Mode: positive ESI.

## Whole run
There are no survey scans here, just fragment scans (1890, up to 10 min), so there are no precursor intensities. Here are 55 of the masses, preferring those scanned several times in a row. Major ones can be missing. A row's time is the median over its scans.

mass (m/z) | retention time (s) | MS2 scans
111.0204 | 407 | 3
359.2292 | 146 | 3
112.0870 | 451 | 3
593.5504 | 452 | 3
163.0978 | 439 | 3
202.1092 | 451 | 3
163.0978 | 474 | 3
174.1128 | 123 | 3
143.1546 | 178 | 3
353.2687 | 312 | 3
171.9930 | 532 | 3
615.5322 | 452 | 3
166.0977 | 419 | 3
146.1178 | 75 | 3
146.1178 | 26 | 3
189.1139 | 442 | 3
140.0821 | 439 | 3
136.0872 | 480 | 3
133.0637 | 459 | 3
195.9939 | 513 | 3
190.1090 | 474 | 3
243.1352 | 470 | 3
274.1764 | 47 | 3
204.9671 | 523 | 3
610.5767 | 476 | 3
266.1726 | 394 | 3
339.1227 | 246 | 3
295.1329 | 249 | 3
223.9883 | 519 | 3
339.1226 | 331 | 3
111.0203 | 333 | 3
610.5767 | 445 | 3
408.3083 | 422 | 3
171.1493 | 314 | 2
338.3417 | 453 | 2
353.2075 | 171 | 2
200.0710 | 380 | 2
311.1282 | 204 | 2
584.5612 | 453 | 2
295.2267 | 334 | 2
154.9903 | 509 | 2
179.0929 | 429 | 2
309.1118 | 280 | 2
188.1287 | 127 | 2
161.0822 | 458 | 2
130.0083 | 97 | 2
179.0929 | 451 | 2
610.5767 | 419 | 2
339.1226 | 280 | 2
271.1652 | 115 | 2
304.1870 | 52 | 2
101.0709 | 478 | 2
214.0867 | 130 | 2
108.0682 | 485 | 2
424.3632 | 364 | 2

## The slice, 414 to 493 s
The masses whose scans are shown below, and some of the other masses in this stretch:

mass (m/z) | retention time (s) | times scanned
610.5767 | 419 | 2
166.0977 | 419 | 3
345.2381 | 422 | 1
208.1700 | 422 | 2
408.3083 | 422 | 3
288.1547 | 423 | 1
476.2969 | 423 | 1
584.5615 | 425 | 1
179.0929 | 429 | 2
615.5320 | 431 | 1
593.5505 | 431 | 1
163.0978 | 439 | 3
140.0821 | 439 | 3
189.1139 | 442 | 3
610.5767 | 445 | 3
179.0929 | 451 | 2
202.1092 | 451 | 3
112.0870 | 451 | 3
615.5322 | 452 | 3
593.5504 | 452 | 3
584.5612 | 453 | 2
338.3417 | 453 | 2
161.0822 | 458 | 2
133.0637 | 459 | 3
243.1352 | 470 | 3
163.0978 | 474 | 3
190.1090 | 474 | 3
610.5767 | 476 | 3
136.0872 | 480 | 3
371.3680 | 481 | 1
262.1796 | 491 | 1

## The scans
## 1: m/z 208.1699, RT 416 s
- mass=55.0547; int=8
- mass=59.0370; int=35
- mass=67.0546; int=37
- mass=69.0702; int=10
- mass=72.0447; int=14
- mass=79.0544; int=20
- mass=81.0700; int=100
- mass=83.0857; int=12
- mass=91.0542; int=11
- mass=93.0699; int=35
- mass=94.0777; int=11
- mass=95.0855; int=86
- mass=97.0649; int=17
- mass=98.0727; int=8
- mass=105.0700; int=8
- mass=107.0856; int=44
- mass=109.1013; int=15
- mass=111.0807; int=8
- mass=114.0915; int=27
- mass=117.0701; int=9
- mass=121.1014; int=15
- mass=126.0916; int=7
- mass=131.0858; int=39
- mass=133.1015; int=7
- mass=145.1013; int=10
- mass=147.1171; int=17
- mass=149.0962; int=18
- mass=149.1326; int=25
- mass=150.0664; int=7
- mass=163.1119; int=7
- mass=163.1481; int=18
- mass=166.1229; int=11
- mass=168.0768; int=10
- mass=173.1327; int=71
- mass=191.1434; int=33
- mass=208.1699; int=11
Tentatively the lipid FA 13:3 amide (C13H21NO, [M+H]+). Confidence 0.55.
Fragment ions: 208.1699 = precursor; 191.1434 = C13H19O+ (NH3 lost); 173.1327 = C13H17+ (H2O + NH3 lost); 166.1229 = C10H16NO+ (C3H6 lost); 163.1481 = C12H19+ (CH3NO lost); 163.1119 = C11H15O+ (C2H7N lost); 149.1326 = C11H17+ (C2H5NO lost); 149.0962 = C10H13O+ (C3H9N lost); 147.1171 = C11H15+ (C2H7NO lost); 145.1013 = C11H13+; 133.1015 = C10H13+ (C3H9NO lost); 131.0858 = C10H11+; 126.0916 = C7H12NO+ (C6H10 lost); 121.1014 = C9H13+ (C4H9NO lost); 114.0915 = C6H12NO+ (C7H10 lost); 111.0807 = C7H11O+ (C6H11N lost); 109.1013 = C8H13+ (C5H9NO lost); 107.0856 = C8H11+ (C5H11NO lost); 105.0700 = C8H9+ (C5H13NO lost); 97.0649 = C6H9O+ (C7H13N lost); 95.0855 = C7H11+ (C6H11NO lost); 93.0699 = C7H9+ (C6H13NO lost); 91.0542 = C7H7+ (C6H15NO lost); 83.0857 = C6H11+ (C7H11NO lost); 81.0700 = C6H9+ (C7H13NO lost); 79.0544 = C6H7+ (C7H15NO lost); 72.0447 = C3H6NO+ (C10H16 lost); 69.0702 = C5H9+ (C8H13NO lost); 67.0546 = C5H7+ (C8H15NO lost); 55.0547 = C4H7+ (C9H15NO lost)

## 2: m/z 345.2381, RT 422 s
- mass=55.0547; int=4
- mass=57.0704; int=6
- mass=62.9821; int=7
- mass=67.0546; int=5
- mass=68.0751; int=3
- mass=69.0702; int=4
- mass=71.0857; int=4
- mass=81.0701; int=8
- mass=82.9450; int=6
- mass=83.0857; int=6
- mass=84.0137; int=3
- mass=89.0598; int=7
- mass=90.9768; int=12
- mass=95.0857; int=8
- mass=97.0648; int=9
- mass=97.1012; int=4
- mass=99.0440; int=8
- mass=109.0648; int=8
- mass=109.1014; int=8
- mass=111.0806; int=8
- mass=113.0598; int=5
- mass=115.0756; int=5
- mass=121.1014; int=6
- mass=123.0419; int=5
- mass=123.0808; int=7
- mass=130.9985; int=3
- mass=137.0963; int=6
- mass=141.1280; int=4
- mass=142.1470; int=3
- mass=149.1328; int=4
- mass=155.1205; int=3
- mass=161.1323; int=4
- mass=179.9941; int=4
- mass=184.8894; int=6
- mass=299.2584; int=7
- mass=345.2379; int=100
Fragments with one fitting formula: 161.1323 C12H17+, 149.1328 C11H17+, 141.1280 C9H17O+, 137.0963 C9H13O+, 123.0808 C8H11O+, 121.1014 C9H13+, 115.0756 C6H11O2+, 113.0598 C6H9O2+, 111.0806 C7H11O+, 109.1014 C8H13+, 109.0648 C7H9O+, 99.0440 C5H7O2+, 97.1012 C7H13+, 97.0648 C6H9O+, 95.0857 C7H11+, 89.0598 C4H9O2+, 83.0857 C6H11+, 81.0701 C6H9+, 71.0857 C5H11+, 69.0702 C5H9+, 67.0546 C5H7+, 57.0704 C4H9+, 55.0547 C4H7+. Possible markers: 89.0598 (polyethylene glycol unit).

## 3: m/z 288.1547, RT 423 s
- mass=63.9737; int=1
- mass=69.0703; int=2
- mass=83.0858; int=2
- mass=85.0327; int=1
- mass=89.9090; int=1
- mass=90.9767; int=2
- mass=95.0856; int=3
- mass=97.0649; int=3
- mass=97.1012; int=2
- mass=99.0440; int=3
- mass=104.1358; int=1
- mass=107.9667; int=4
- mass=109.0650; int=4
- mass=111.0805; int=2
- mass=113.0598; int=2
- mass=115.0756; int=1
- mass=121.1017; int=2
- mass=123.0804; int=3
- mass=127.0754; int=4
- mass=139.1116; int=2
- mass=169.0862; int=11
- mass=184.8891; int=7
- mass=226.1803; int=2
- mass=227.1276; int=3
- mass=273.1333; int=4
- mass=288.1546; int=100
Fragments with one fitting formula: 169.0862 C9H13O3+, 127.0754 C7H11O2+, 123.0804 C8H11O+, 121.1017 C9H13+, 115.0756 C6H11O2+, 113.0598 C6H9O2+, 111.0805 C7H11O+, 109.0650 C7H9O+, 99.0440 C5H7O2+, 97.1012 C7H13+, 97.0649 C6H9O+, 95.0856 C7H11+, 83.0858 C6H11+, 69.0703 C5H9+.

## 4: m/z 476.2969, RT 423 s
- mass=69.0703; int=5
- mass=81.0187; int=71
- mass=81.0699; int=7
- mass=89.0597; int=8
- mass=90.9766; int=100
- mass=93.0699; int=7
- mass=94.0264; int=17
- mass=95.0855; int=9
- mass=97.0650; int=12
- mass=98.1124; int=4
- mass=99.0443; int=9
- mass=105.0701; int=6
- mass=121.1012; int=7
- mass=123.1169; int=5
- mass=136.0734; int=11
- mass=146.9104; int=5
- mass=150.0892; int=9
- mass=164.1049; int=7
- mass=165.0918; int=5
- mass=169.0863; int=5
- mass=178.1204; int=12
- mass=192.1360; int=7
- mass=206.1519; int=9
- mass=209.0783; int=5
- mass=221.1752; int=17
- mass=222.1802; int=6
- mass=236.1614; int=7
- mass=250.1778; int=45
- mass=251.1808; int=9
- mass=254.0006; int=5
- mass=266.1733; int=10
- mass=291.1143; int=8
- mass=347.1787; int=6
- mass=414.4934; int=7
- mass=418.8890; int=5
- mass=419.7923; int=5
Fragments with one fitting formula: 165.0918 C10H13O2+, 121.1012 C9H13+, 105.0701 C8H9+, 99.0443 C5H7O2+, 97.0650 C6H9O+, 95.0855 C7H11+, 93.0699 C7H9+, 89.0597 C4H9O2+, 81.0699 C6H9+.

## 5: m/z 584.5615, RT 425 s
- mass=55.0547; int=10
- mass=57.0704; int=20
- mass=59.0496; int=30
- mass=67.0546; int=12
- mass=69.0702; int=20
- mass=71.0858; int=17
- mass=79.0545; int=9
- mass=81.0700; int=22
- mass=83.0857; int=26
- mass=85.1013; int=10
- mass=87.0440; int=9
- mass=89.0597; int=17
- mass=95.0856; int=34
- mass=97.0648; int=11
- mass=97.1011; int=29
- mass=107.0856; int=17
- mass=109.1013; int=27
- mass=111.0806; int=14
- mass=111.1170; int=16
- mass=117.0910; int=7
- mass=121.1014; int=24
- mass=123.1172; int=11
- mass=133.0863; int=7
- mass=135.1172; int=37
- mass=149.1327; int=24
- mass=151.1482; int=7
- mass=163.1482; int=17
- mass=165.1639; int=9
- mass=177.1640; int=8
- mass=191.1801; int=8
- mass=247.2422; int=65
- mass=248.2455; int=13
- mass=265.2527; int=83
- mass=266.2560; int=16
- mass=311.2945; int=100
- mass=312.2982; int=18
Ion C36H74NO4+, likely [M+NH4]+ of C36H70O4; structure open. Confidence 0.98. Likely class: Fatty Acyls.
Fragment ions: 311.2945 = C20H39O2+; 265.2527 = C18H33O+; 247.2422 = C18H31+; 191.1801 = C14H23+; 177.1640 = C13H21+; 165.1639 = C12H21+; 163.1482 = C12H19+; 151.1482 = C11H19+; 149.1327 = C11H17+; 135.1172 = C10H15+; 123.1172 = C9H15+; 121.1014 = C9H13+; 117.0910 = C6H13O2+; 111.1170 = C8H15+; 111.0806 = C7H11O+; 109.1013 = C8H13+; 107.0856 = C8H11+; 97.1011 = C7H13+; 97.0648 = C6H9O+; 95.0856 = C7H11+; 87.0440 = C4H7O2+; 85.1013 = C6H13+; 83.0857 = C6H11+; 81.0700 = C6H9+; 79.0545 = C6H7+; 71.0858 = C5H11+; 69.0702 = C5H9+; 67.0546 = C5H7+; 59.0496 = C3H7O+; 57.0704 = C4H9+; 55.0547 = C4H7+

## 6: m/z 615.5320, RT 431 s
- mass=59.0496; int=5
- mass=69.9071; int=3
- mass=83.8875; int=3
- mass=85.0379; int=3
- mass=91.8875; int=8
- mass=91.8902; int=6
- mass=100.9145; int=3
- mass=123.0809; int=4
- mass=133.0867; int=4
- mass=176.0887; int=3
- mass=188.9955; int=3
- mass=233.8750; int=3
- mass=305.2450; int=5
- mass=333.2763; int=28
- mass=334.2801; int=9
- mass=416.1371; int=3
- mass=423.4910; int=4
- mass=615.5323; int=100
Tentative composition C38H72NaO4+.

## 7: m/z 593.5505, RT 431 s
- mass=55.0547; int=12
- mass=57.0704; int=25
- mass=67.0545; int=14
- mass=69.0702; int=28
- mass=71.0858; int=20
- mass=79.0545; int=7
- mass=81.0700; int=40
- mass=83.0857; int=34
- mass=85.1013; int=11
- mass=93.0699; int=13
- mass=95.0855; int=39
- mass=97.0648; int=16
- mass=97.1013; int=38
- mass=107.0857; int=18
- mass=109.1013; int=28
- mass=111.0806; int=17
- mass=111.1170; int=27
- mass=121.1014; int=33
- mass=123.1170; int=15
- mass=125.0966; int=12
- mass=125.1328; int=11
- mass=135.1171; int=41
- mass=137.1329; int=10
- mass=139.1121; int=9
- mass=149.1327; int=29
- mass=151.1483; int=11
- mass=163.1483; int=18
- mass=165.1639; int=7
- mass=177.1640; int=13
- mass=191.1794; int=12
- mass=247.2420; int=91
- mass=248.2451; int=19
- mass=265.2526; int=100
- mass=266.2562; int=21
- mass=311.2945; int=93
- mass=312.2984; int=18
Ion formula C38H73O4+; adduct and structure open. Confidence 0.99. Likely class: Fatty Acyls.
Fragment ions: 311.2945 = C20H39O2+; 265.2526 = C18H33O+; 247.2420 = C18H31+; 191.1794 = C14H23+; 177.1640 = C13H21+; 165.1639 = C12H21+; 163.1483 = C12H19+; 151.1483 = C11H19+; 149.1327 = C11H17+; 139.1121 = C9H15O+; 137.1329 = C10H17+; 135.1171 = C10H15+; 125.1328 = C9H17+; 125.0966 = C8H13O+; 123.1170 = C9H15+; 121.1014 = C9H13+; 111.1170 = C8H15+; 111.0806 = C7H11O+; 109.1013 = C8H13+; 107.0857 = C8H11+; 97.1013 = C7H13+; 97.0648 = C6H9O+; 95.0855 = C7H11+; 93.0699 = C7H9+; 85.1013 = C6H13+; 83.0857 = C6H11+; 81.0700 = C6H9+; 79.0545 = C6H7+; 71.0858 = C5H11+; 69.0702 = C5H9+; 67.0545 = C5H7+; 57.0704 = C4H9+; 55.0547 = C4H7+

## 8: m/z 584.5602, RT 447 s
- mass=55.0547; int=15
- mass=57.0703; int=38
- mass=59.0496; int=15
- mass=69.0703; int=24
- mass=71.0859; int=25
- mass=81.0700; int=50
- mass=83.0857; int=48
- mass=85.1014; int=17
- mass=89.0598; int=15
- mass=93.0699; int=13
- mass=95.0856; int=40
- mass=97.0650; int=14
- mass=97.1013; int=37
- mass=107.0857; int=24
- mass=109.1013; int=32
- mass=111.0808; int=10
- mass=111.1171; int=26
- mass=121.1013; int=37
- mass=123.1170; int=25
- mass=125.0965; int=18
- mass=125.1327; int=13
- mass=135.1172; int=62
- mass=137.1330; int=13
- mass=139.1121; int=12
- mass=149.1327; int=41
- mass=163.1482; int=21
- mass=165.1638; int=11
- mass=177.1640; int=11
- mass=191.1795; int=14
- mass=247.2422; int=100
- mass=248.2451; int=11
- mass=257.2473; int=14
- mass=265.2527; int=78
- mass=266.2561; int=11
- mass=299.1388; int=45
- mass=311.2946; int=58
Ion C36H74NO4+, likely [M+NH4]+ of C36H70O4; structure open. Confidence 0.98. Likely class: Fatty Acyls.
Fragment ions: 311.2946 = C20H39O2+; 265.2527 = C18H33O+; 257.2473 = C16H33O2+; 247.2422 = C18H31+; 191.1795 = C14H23+; 177.1640 = C13H21+; 165.1638 = C12H21+; 163.1482 = C12H19+; 149.1327 = C11H17+; 139.1121 = C9H15O+; 137.1330 = C10H17+; 135.1172 = C10H15+; 125.1327 = C9H17+; 125.0965 = C8H13O+; 123.1170 = C9H15+; 121.1013 = C9H13+; 111.1171 = C8H15+; 111.0808 = C7H11O+; 109.1013 = C8H13+; 107.0857 = C8H11+; 97.1013 = C7H13+; 97.0650 = C6H9O+; 95.0856 = C7H11+; 93.0699 = C7H9+; 85.1014 = C6H13+; 83.0857 = C6H11+; 81.0700 = C6H9+; 71.0859 = C5H11+; 69.0703 = C5H9+; 59.0496 = C3H7O+; 57.0703 = C4H9+; 55.0547 = C4H7+

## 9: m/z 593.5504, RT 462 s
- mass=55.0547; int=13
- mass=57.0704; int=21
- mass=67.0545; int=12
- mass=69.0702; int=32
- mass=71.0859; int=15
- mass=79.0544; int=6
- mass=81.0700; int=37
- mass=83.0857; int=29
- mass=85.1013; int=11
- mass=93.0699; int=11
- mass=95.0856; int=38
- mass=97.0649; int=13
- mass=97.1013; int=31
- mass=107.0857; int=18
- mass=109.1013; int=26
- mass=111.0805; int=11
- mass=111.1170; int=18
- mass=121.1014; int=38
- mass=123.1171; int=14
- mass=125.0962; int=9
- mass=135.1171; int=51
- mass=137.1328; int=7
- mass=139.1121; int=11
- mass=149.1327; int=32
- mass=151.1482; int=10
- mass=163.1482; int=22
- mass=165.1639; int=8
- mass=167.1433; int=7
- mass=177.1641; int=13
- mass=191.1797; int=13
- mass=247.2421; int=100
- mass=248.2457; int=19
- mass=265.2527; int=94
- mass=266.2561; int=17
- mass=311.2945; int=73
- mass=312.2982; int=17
Ion formula C38H73O4+; adduct and structure open. Confidence 0.99. Likely class: Fatty Acyls.
Fragment ions: 311.2945 = C20H39O2+; 265.2527 = C18H33O+; 247.2421 = C18H31+; 191.1797 = C14H23+; 177.1641 = C13H21+; 167.1433 = C11H19O+; 165.1639 = C12H21+; 163.1482 = C12H19+; 151.1482 = C11H19+; 149.1327 = C11H17+; 139.1121 = C9H15O+; 137.1328 = C10H17+; 135.1171 = C10H15+; 125.0962 = C8H13O+; 123.1171 = C9H15+; 121.1014 = C9H13+; 111.1170 = C8H15+; 111.0805 = C7H11O+; 109.1013 = C8H13+; 107.0857 = C8H11+; 97.1013 = C7H13+; 97.0649 = C6H9O+; 95.0856 = C7H11+; 93.0699 = C7H9+; 85.1013 = C6H13+; 83.0857 = C6H11+; 81.0700 = C6H9+; 79.0544 = C6H7+; 71.0859 = C5H11+; 69.0702 = C5H9+; 67.0545 = C5H7+; 57.0704 = C4H9+; 55.0547 = C4H7+

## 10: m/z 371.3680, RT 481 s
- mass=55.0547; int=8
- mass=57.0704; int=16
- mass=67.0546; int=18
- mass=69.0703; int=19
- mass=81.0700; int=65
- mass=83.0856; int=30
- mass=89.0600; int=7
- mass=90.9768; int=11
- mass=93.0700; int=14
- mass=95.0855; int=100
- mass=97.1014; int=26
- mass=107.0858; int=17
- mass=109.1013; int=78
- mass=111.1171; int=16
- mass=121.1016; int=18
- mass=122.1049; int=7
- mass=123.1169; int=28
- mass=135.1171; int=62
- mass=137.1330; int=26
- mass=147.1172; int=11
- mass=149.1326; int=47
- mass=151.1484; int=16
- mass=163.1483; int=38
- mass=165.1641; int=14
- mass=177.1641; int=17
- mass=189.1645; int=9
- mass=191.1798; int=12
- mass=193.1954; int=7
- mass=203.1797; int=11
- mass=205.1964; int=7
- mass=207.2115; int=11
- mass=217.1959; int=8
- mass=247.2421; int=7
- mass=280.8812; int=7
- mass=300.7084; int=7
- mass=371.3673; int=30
Ion formula C27H47+; adduct and structure open. Confidence 1.00. Likely class: Steroids and steroid derivatives.
Fragment ions: 371.3673 = precursor; 247.2421 = C18H31+ (C9H16 lost); 217.1959 = C16H25+ (C11H22 lost); 207.2115 = C15H27+ (C12H20 lost); 203.1797 = C15H23+ (C12H24 lost); 193.1954 = C14H25+ (C13H22 lost); 191.1798 = C14H23+ (C13H24 lost); 189.1645 = C14H21+ (C13H26 lost); 177.1641 = C13H21+ (C14H26 lost); 165.1641 = C12H21+; 163.1483 = C12H19+; 151.1484 = C11H19+; 149.1326 = C11H17+; 147.1172 = C11H15+; 137.1330 = C10H17+; 135.1171 = C10H15+; 123.1169 = C9H15+; 121.1016 = C9H13+; 111.1171 = C8H15+; 109.1013 = C8H13+; 107.0858 = C8H11+; 97.1014 = C7H13+; 95.0855 = C7H11+; 93.0700 = C7H9+; 83.0856 = C6H11+; 81.0700 = C6H9+; 69.0703 = C5H9+; 67.0546 = C5H7+; 57.0704 = C4H9+; 55.0547 = C4H7+

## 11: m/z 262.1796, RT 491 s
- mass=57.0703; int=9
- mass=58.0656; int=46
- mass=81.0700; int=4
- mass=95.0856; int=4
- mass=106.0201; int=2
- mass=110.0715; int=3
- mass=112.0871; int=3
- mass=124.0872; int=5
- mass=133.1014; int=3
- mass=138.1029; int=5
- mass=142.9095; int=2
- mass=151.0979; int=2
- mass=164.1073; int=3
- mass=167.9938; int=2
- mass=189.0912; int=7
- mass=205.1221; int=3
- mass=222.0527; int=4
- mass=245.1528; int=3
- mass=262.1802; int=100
Ion formula C16H24NO2+; adduct and structure open. Confidence 1.00.
Fragment ions: 262.1802 = precursor; 205.1221 = C13H17O2+ (C3H7N lost); 189.0912 = C12H13O2+ (C4H11N lost); 164.1073 = C10H14NO+ (C6H10O lost); 133.1014 = C10H13+ (C6H11NO2 lost); 95.0856 = C7H11+ (C9H13NO2 lost); 81.0700 = C6H9+ (C10H15NO2 lost); 58.0656 = C3H8N+; 57.0703 = C4H9+

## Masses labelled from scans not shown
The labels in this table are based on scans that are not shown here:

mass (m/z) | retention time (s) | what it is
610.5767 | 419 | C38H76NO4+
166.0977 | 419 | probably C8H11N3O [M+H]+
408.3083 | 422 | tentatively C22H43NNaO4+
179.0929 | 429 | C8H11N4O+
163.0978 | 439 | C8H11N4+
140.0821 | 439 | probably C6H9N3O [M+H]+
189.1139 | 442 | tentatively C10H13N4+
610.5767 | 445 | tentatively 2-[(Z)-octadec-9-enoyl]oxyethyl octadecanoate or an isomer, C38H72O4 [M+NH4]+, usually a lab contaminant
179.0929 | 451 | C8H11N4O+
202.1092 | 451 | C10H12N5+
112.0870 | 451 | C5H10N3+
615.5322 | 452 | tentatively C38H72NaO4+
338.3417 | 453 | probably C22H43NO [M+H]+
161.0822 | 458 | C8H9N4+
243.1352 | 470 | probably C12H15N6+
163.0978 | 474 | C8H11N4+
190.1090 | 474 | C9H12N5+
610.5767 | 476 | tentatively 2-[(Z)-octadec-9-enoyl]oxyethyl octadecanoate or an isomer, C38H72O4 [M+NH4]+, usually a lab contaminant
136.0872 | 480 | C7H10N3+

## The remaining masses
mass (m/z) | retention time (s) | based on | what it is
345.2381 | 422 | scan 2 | not assigned
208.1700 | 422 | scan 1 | tentatively FA 13:3 amide, C13H21NO [M+H]+
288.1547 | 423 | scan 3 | not assigned
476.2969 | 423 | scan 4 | not assigned
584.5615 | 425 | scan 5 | probably C36H70O4 [M+NH4]+
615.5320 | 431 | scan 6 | tentatively C38H72NaO4+
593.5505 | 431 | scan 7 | C38H73O4+
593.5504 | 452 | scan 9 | C38H73O4+
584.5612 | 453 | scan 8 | probably C36H70O4 [M+NH4]+
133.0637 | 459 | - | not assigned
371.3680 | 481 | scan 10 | C27H47+
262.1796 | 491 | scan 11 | C16H24NO2+